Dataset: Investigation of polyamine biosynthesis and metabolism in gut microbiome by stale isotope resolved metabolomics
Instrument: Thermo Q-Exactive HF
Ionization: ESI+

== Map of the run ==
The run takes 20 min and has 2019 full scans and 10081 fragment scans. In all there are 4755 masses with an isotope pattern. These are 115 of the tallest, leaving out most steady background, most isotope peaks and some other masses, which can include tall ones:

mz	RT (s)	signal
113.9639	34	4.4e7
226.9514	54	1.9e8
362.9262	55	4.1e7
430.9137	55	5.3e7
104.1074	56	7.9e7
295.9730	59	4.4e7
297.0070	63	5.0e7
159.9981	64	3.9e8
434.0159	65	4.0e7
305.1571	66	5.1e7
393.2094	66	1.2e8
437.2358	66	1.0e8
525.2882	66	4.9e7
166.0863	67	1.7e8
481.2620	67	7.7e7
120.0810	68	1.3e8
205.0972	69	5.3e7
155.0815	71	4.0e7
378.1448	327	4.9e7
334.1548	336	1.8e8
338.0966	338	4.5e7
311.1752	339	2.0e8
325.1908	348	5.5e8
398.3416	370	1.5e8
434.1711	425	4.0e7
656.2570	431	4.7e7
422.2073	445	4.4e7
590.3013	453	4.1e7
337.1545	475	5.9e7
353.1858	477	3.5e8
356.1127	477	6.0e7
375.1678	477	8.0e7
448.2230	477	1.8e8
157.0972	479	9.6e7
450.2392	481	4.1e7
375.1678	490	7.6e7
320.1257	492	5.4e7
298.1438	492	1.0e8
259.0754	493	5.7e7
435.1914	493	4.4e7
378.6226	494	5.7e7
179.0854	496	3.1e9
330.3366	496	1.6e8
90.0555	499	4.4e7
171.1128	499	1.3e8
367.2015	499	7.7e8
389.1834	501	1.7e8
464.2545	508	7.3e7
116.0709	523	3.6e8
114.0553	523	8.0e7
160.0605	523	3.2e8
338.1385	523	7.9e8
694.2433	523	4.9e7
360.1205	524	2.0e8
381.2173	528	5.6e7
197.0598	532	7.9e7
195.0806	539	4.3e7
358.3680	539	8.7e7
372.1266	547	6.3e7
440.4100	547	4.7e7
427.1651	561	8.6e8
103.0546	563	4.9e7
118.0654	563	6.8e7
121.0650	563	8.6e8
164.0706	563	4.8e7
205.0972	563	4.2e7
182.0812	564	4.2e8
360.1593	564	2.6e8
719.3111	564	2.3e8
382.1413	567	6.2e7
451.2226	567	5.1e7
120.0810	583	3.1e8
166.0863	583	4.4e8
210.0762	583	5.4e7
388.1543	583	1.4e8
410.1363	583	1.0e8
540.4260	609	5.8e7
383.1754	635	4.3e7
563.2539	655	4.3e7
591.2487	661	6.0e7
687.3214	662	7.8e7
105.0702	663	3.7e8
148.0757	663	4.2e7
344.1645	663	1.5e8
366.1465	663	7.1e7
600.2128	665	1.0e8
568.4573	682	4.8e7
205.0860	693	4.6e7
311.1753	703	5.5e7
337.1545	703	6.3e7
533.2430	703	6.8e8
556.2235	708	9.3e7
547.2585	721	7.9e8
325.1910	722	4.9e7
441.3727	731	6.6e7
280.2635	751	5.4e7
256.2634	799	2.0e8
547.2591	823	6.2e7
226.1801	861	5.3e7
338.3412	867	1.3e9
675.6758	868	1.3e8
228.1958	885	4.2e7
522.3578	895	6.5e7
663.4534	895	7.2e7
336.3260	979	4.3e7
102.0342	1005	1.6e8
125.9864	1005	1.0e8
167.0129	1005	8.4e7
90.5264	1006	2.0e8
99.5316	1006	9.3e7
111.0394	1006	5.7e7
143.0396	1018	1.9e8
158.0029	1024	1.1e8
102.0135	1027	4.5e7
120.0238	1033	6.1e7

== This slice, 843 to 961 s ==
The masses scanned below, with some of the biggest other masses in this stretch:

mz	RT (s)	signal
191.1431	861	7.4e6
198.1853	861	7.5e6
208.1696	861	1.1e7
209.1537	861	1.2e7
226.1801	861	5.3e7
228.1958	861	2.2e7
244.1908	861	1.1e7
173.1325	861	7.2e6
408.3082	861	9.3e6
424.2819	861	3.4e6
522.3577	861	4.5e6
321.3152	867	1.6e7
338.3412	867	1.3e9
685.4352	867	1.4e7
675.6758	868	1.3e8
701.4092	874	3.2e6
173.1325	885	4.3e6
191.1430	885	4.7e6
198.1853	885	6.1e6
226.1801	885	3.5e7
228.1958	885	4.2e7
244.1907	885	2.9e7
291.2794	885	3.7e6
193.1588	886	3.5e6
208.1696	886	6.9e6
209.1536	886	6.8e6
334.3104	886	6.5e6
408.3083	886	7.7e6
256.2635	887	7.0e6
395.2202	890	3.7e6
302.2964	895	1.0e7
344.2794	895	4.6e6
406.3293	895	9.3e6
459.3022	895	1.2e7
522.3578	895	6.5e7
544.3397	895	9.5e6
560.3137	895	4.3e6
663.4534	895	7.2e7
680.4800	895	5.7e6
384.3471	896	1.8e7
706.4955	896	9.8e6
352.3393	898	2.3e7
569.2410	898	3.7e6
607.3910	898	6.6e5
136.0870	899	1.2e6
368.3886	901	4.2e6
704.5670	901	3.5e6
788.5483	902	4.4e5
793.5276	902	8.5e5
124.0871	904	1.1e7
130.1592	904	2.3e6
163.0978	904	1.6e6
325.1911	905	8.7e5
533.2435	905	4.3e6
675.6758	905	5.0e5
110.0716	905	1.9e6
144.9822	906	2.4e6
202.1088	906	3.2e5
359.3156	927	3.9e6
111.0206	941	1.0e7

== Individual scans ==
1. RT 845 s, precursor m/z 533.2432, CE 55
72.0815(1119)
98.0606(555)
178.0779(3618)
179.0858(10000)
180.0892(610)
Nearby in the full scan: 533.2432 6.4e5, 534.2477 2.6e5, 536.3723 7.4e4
The ion is C34H33N2O4+. Confidence 0.93.
Assigned peaks: 179.0858: C14H11+; 178.0779: C14H10+•; 98.0606: C5H8NO+; 72.0815: C4H10N+

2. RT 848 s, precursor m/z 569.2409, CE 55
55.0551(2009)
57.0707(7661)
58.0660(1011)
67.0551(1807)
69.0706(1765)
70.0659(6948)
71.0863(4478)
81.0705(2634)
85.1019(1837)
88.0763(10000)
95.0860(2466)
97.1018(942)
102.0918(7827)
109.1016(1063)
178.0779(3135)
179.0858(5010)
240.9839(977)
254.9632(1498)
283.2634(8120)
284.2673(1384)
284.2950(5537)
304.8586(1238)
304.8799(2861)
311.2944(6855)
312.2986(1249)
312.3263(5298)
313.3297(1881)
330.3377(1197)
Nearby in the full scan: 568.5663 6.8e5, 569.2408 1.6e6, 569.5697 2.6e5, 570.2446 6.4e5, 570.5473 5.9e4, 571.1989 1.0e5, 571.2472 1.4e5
Likely formula C35H34N2O4 ([M+Na]+, ion C35H34N2NaO4+). Another ion of the same compound would help confirm this. Confidence 0.81.
Assigned peaks: 179.0858: C14H11+; 178.0779: C14H10+•; 109.1016: C8H13+; 102.0918: C5H12NO+; 97.1018: C7H13+; 95.0860: C7H11+; 88.0763: C4H10NO+; 85.1019: C6H13+; 81.0705: C6H9+; 71.0863: C5H11+; 70.0659: C4H8N+; 69.0706: C5H9+; 67.0551: C5H7+; 58.0660: C3H8N+; 57.0707: C4H9+; 55.0551: C4H7+

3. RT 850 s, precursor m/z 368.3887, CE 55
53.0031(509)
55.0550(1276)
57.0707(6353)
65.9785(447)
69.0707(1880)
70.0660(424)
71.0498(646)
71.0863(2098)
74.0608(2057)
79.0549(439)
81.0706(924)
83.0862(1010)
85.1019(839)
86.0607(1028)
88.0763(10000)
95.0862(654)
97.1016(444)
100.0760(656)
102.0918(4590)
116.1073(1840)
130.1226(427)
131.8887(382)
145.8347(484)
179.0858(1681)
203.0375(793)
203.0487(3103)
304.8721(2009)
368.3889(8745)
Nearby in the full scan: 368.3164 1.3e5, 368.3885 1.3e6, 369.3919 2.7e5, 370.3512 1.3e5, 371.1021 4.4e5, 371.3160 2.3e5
Tentatively tetracosanamide, CCCCCCCCCCCCCCCCCCCCCCCC(N)=O or a related isomer (C24H49NO, [M+H]+). Confidence 0.52. Likely class: Fatty Acyls.
Candidates for C24H49NO [M+H]+, with the chance of each: tetracosanamide, CCCCCCCCCCCCCCCCCCCCCCCC(N)=O: 0.38; something else: 0.62
Assigned peaks: 368.3889: precursor; 130.1226: C7H16NO+; 116.1073: C6H14NO+; 102.0918: C5H12NO+; 100.0760: C5H10NO+; 97.1016: C7H13+; 95.0862: C7H11+; 88.0763: C4H10NO+; 86.0607: C4H8NO+; 85.1019: C6H13+; 83.0862: C6H11+; 81.0706: C6H9+; 79.0549: C6H7+; 74.0608: C3H8NO+; 71.0863: C5H11+; 71.0498: C4H7O+; 70.0660: C4H8N+; 69.0707: C5H9+; 57.0707: C4H9+; 55.0550: C4H7+

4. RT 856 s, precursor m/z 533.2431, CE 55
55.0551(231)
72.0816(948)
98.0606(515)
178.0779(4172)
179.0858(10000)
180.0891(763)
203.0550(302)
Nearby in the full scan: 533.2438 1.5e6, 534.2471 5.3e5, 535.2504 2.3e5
The ion is C34H33N2O4+. Confidence 0.93.
Assigned peaks: 179.0858: C14H11+; 178.0779: C14H10+•; 98.0606: C5H8NO+; 72.0816: C4H10N+

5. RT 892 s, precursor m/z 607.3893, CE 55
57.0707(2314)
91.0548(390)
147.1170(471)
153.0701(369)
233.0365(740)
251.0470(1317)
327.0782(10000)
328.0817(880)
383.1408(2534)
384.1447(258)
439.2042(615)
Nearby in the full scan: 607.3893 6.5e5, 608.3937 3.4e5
Likely formula C38H55O4P ([M+H]+, ion C38H56O4P+).

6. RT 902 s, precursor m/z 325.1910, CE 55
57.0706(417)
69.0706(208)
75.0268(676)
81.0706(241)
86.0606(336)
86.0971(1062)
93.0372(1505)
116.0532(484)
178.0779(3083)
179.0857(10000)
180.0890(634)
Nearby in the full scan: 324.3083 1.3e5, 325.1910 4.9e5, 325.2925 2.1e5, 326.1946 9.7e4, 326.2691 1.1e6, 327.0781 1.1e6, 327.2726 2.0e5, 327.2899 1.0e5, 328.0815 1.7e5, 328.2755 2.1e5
The ion is C20H25N2O2+. Confidence 1.00. Likely class: Fluorenes.
Assigned peaks: 179.0857: C14H11+; 178.0779: C14H10+•; 86.0971: C5H12N+; 57.0706: C4H9+

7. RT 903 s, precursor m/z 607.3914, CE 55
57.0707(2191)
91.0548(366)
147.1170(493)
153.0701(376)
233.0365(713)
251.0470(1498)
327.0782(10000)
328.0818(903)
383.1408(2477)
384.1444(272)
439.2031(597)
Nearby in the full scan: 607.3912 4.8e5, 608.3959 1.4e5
Likely formula C38H55O4P ([M+H]+, ion C38H56O4P+).

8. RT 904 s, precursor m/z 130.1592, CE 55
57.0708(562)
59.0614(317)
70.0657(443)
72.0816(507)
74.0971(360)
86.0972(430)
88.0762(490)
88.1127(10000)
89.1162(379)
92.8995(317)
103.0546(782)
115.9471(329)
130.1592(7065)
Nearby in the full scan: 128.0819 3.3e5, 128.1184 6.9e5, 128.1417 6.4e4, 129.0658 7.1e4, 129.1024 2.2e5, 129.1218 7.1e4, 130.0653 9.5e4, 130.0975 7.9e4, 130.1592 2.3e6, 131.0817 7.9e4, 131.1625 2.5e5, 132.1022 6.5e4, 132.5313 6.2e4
The ion is C8H20N+. May be an in-source fragment. Confidence 1.00.
Assigned peaks: 130.1592: precursor; 88.1127: C5H14N+; 86.0972: C5H12N+; 72.0816: C4H10N+; 57.0708: C4H9+

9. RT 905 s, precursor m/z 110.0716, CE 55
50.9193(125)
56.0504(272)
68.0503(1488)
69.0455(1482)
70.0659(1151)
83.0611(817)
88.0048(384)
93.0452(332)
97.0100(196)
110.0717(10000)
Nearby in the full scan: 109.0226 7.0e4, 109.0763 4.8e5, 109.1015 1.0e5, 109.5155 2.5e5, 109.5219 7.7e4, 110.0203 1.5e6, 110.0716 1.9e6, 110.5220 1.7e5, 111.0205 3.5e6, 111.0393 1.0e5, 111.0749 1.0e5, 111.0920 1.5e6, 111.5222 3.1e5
The ion is C5H8N3+. Confidence 1.00.
Assigned peaks: 110.0717: precursor; 93.0452: C5H5N2+; 83.0611: C4H7N2+; 70.0659: C4H8N+; 69.0455: C3H5N2+; 68.0503: C4H6N+; 56.0504: C3H6N+

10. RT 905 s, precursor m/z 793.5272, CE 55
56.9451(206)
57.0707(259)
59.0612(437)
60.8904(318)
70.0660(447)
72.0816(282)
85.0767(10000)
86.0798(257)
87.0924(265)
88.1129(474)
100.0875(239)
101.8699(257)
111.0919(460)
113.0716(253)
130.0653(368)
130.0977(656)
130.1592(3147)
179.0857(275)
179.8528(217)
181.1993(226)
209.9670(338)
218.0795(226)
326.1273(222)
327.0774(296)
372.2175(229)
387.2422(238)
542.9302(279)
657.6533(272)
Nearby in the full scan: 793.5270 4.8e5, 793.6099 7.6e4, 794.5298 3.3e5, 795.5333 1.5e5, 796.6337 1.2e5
Fragments with one fitting formula: 130.1592 C8H20N+, 130.0977 C5H12N3O+, 85.0767 C4H9N2+.

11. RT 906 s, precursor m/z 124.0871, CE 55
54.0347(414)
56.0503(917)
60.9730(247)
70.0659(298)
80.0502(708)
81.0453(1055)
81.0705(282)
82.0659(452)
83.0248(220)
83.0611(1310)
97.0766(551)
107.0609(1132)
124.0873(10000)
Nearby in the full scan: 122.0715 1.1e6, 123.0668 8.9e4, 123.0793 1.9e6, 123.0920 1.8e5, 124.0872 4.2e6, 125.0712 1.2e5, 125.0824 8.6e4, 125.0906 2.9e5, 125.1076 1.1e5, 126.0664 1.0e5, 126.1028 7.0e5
The ion is C6H10N3+. Confidence 1.00.
Assigned peaks: 124.0873: precursor; 107.0609: C6H7N2+; 97.0766: C5H9N2+; 83.0611: C4H7N2+; 82.0659: C5H8N+; 81.0453: C4H5N2+; 80.0502: C5H6N+; 70.0659: C4H8N+; 56.0503: C3H6N+; 54.0347: C3H4N+

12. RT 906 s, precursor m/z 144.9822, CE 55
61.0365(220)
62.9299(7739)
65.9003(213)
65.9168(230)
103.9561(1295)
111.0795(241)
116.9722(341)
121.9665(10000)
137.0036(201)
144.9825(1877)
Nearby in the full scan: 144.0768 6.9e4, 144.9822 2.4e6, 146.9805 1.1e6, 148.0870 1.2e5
Reads as inorganic or metal-containing ion. Confidence 0.80.

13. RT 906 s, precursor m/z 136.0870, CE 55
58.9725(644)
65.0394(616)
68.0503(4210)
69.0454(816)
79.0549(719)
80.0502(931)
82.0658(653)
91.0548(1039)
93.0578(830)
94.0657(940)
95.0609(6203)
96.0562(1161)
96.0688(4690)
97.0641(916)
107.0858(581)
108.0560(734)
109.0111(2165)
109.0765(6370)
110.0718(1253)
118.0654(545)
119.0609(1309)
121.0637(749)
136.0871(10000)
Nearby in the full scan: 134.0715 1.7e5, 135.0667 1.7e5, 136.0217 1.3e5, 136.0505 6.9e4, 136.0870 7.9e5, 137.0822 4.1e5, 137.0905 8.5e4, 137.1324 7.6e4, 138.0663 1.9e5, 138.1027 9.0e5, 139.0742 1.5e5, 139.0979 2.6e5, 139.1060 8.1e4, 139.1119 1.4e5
The ion is C7H10N3+. Confidence 1.00.
Assigned peaks: 136.0871: precursor; 121.0637: C6H7N3+•; 119.0609: C7H7N2+; 110.0718: C5H8N3+; 109.0765: C6H9N2+; 108.0560: C5H6N3+; 96.0562: C4H6N3+; 95.0609: C5H7N2+; 94.0657: C6H8N+; 93.0578: C6H7N+•; 82.0658: C5H8N+; 80.0502: C5H6N+; 79.0549: C6H7+; 69.0454: C3H5N2+; 68.0503: C4H6N+; 65.0394: C5H5+

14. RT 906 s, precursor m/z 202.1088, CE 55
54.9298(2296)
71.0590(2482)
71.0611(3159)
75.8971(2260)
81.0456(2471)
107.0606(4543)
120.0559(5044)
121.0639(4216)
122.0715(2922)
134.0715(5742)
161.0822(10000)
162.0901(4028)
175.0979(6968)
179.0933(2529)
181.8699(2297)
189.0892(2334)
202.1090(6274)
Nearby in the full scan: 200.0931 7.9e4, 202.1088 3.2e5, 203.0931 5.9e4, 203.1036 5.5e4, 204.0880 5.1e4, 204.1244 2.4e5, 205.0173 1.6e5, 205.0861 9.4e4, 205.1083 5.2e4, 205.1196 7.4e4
The ion is C10H12N5+. Confidence 0.99.
Assigned peaks: 202.1090: precursor; 175.0979: C9H11N4+; 162.0901: C8H10N4+•; 161.0822: C8H9N4+; 134.0715: C7H8N3+; 122.0715: C6H8N3+; 121.0639: C6H7N3+•; 120.0559: C6H6N3+; 107.0606: C6H7N2+; 81.0456: C4H5N2+; 71.0611: C3H7N2+

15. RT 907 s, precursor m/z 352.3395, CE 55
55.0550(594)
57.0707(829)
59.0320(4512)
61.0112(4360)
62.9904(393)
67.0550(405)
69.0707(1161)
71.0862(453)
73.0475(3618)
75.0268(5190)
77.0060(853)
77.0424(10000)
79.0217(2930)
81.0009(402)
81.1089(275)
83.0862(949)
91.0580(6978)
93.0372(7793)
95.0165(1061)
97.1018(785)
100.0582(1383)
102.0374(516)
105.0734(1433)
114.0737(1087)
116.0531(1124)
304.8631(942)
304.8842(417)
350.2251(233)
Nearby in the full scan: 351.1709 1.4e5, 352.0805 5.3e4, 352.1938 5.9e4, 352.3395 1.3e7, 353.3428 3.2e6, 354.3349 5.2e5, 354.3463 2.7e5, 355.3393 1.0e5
Fragments with one fitting formula: 97.1018 C7H13+, 83.0862 C6H11+.

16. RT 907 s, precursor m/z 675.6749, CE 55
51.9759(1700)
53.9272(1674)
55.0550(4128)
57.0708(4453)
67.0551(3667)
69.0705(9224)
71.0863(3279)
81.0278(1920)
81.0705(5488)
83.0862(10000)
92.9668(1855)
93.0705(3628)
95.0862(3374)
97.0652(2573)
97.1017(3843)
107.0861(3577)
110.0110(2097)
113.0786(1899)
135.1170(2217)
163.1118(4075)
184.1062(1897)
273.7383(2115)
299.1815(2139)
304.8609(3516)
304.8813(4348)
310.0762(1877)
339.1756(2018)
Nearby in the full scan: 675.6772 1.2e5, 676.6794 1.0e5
Fragments with one fitting formula: 135.1170 C10H15+, 107.0861 C8H11+, 97.1017 C7H13+, 97.0652 C6H9O+, 95.0862 C7H11+, 93.0705 C7H9+, 83.0862 C6H11+, 81.0705 C6H9+, 71.0863 C5H11+, 69.0705 C5H9+. Formula candidates: C44H87N2O2+, score 0.14.

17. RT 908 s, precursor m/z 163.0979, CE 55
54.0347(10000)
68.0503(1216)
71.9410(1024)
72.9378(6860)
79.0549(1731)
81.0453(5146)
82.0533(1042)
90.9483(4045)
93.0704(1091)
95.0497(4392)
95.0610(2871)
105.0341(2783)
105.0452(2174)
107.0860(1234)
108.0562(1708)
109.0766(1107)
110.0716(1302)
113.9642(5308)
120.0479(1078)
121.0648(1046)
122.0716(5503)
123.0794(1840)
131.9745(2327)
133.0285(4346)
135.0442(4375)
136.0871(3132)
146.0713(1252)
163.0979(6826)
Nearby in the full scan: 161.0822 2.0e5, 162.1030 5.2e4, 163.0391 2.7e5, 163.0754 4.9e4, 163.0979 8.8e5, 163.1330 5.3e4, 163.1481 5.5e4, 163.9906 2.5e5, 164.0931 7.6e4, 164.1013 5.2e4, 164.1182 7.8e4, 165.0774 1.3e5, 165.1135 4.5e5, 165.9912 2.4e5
The ion is C8H11N4+. Confidence 0.99.
Assigned peaks: 163.0979: precursor; 146.0713: C8H8N3+; 136.0871: C7H10N3+; 123.0794: C6H9N3+•; 122.0716: C6H8N3+; 121.0648: C6H7N3+•; 110.0716: C5H8N3+; 109.0766: C6H9N2+; 108.0562: C5H6N3+; 105.0452: C6H5N2+; 95.0610: C5H7N2+; 81.0453: C4H5N2+; 79.0549: C6H7+; 68.0503: C4H6N+; 54.0347: C3H4N+

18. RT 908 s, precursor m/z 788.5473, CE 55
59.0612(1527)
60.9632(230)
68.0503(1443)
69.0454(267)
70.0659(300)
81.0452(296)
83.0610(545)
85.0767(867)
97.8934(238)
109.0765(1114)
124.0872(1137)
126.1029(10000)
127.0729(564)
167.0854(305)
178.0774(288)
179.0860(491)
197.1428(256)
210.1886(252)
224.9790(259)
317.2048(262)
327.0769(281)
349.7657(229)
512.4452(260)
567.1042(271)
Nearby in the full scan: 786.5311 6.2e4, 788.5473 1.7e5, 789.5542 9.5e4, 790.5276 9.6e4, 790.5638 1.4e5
Fragments with one fitting formula: 126.1029 C6H12N3+, 124.0872 C6H10N3+, 109.0765 C6H9N2+, 85.0767 C4H9N2+, 83.0610 C4H7N2+.

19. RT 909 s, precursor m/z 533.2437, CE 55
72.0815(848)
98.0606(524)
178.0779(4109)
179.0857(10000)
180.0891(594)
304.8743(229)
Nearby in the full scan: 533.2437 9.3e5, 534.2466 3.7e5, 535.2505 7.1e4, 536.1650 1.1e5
The ion is C34H33N2O4+. Confidence 0.93.
Assigned peaks: 179.0857: C14H11+; 178.0779: C14H10+•; 98.0606: C5H8NO+; 72.0815: C4H10N+

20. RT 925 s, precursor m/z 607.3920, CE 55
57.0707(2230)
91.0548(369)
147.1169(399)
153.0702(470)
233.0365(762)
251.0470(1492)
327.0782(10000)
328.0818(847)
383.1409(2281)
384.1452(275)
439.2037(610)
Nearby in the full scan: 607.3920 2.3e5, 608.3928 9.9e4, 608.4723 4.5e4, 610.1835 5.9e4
Likely formula C38H55O4P ([M+H]+, ion C38H56O4P+).

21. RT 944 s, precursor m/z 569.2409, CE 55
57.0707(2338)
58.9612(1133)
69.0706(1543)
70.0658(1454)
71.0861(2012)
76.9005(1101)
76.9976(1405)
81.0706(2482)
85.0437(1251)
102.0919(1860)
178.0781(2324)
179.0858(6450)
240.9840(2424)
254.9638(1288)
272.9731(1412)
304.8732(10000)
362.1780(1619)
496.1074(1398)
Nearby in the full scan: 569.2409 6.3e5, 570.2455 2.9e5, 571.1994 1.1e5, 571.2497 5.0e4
Likely formula C35H34N2O4 ([M+Na]+, ion C35H34N2NaO4+). Another ion of the same compound would help confirm this. Confidence 0.81.
Assigned peaks: 362.1780: C26H22N2+•; 179.0858: C14H11+; 178.0781: C14H10+•; 102.0919: C5H12NO+; 81.0706: C6H9+; 71.0861: C5H11+; 70.0658: C4H8N+; 69.0706: C5H9+; 57.0707: C4H9+

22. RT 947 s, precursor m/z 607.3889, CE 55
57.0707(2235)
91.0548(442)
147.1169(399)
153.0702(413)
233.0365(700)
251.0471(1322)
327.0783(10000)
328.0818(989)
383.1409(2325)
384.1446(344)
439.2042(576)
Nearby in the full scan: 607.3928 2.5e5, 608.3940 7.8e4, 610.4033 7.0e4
Likely formula C38H55O4P ([M+H]+, ion C38H56O4P+). Confidence 0.80.
Candidates for C38H55O4P [M+H]+, with the chance of each: CC(C)(C)c1ccc(OP(=O)(Oc2ccc(C(C)(C)C)cc2C(C)(C)C)Oc2ccc(C(C)(C)C)cc2C(C)(C)C)cc1 (in silico): 0.19; something else: 0.81
Assigned peaks: 439.2042: C26H32O4P+; 383.1409: C22H24O4P+; 327.0783: C18H16O4P+; 251.0471: C12H12O4P+; 233.0365: C12H10O3P+; 153.0702: C12H9+; 91.0548: C7H7+; 57.0707: C4H9+

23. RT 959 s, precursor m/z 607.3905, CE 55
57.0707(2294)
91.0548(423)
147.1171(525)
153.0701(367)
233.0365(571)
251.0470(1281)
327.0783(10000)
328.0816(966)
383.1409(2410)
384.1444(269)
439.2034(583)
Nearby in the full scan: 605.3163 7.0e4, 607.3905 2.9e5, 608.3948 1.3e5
Likely formula C38H55O4P ([M+H]+, ion C38H56O4P+). Confidence 0.80.
Candidates for C38H55O4P [M+H]+, with the chance of each: CC(C)(C)c1ccc(OP(=O)(Oc2ccc(C(C)(C)C)cc2C(C)(C)C)Oc2ccc(C(C)(C)C)cc2C(C)(C)C)cc1 (in silico): 0.19; something else: 0.81
Assigned peaks: 383.1409: C22H24O4P+; 327.0783: C18H16O4P+; 251.0470: C12H12O4P+; 233.0365: C12H10O3P+; 147.1171: C11H15+; 91.0548: C7H7+; 57.0707: C4H9+

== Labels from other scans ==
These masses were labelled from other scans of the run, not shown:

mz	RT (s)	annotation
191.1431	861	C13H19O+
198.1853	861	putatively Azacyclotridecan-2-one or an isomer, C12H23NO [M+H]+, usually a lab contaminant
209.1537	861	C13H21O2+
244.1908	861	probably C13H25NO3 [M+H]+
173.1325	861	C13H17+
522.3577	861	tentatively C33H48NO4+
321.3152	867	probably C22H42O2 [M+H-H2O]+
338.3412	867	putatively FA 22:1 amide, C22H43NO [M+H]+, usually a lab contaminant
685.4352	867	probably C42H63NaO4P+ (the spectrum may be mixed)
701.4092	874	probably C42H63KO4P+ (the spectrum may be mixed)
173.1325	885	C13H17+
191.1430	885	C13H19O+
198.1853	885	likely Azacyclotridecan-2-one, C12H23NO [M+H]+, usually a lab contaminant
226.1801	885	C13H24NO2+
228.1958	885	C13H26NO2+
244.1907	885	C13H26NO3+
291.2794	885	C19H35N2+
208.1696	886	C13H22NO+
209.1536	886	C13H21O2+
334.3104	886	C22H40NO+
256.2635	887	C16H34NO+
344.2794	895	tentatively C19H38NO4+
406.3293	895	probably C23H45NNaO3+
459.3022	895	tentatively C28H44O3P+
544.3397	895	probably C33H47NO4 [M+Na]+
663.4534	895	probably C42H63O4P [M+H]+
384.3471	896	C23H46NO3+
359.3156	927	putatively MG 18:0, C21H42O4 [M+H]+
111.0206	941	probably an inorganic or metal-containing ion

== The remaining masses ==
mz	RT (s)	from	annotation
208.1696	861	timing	probably [M+H-2H2O]+ of the molecule that gives 244.1908 (C13H25NO3)
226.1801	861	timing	probably [M+H-H2O]+ of the molecule that gives 244.1908 (C13H25NO3)
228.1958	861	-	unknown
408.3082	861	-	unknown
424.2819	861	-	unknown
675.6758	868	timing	probably [2M+H]+ of the molecule that gives 338.3412 (putatively FA 22:1 amide), usually a lab contaminant
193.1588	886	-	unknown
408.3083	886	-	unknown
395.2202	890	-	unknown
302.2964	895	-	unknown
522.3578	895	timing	probably [M+H]+ of the molecule that gives 544.3397 (C33H47NO4)
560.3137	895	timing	probably [M+K]+ of the molecule that gives 544.3397 (C33H47NO4)
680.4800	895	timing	probably [M+NH4]+ of the molecule that gives 663.4534 (C42H63O4P)
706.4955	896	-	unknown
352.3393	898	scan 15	unknown
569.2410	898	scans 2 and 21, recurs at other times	probably C35H34N2O4 [M+Na]+ (perhaps background, or a peak's tail)
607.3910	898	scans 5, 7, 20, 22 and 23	probably C38H55O4P [M+H]+
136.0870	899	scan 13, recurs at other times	C7H10N3+ (perhaps background, or a peak's tail)
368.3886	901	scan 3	tentatively tetracosanamide or an isomer, C24H49NO [M+H]+, usually a lab contaminant
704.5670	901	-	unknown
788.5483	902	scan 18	unknown
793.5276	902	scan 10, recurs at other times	unknown (perhaps background, or a peak's tail)
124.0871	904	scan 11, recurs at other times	C6H10N3+ (perhaps background, or a peak's tail)
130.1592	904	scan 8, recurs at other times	C8H20N+ (perhaps background, or a peak's tail)
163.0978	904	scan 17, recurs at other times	C8H11N4+ (perhaps background, or a peak's tail)
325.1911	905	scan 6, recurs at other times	C20H25N2O2+ (perhaps background, or a peak's tail)
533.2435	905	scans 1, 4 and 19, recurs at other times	C34H33N2O4+ (perhaps background, or a peak's tail)
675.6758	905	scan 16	unknown
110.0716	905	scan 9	C5H8N3+
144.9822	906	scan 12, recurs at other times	probably an inorganic or metal-containing ion (perhaps background, or a peak's tail)
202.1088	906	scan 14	C10H12N5+

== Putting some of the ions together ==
- At 861 s, 3 masses probably come from one molecule, C13H25NO3: 244.1908 [M+H]+, 226.1801 [M+H-H2O]+ and 208.1696 [M+H-2H2O]+.
- At 867 s, 2 masses probably come from one molecule, putatively FA 22:1 amide (C22H43NO), usually a lab contaminant: 338.3412 [M+H]+ and 675.6758 [2M+H]+.
- At 895 s, 2 masses probably come from one molecule, C42H63O4P: 663.4534 [M+H]+ and 680.4800 [M+NH4]+.
- At 895 s, 3 masses probably come from one molecule, C33H47NO4: 544.3397 [M+Na]+, 522.3578 [M+H]+ and 560.3137 [M+K]+.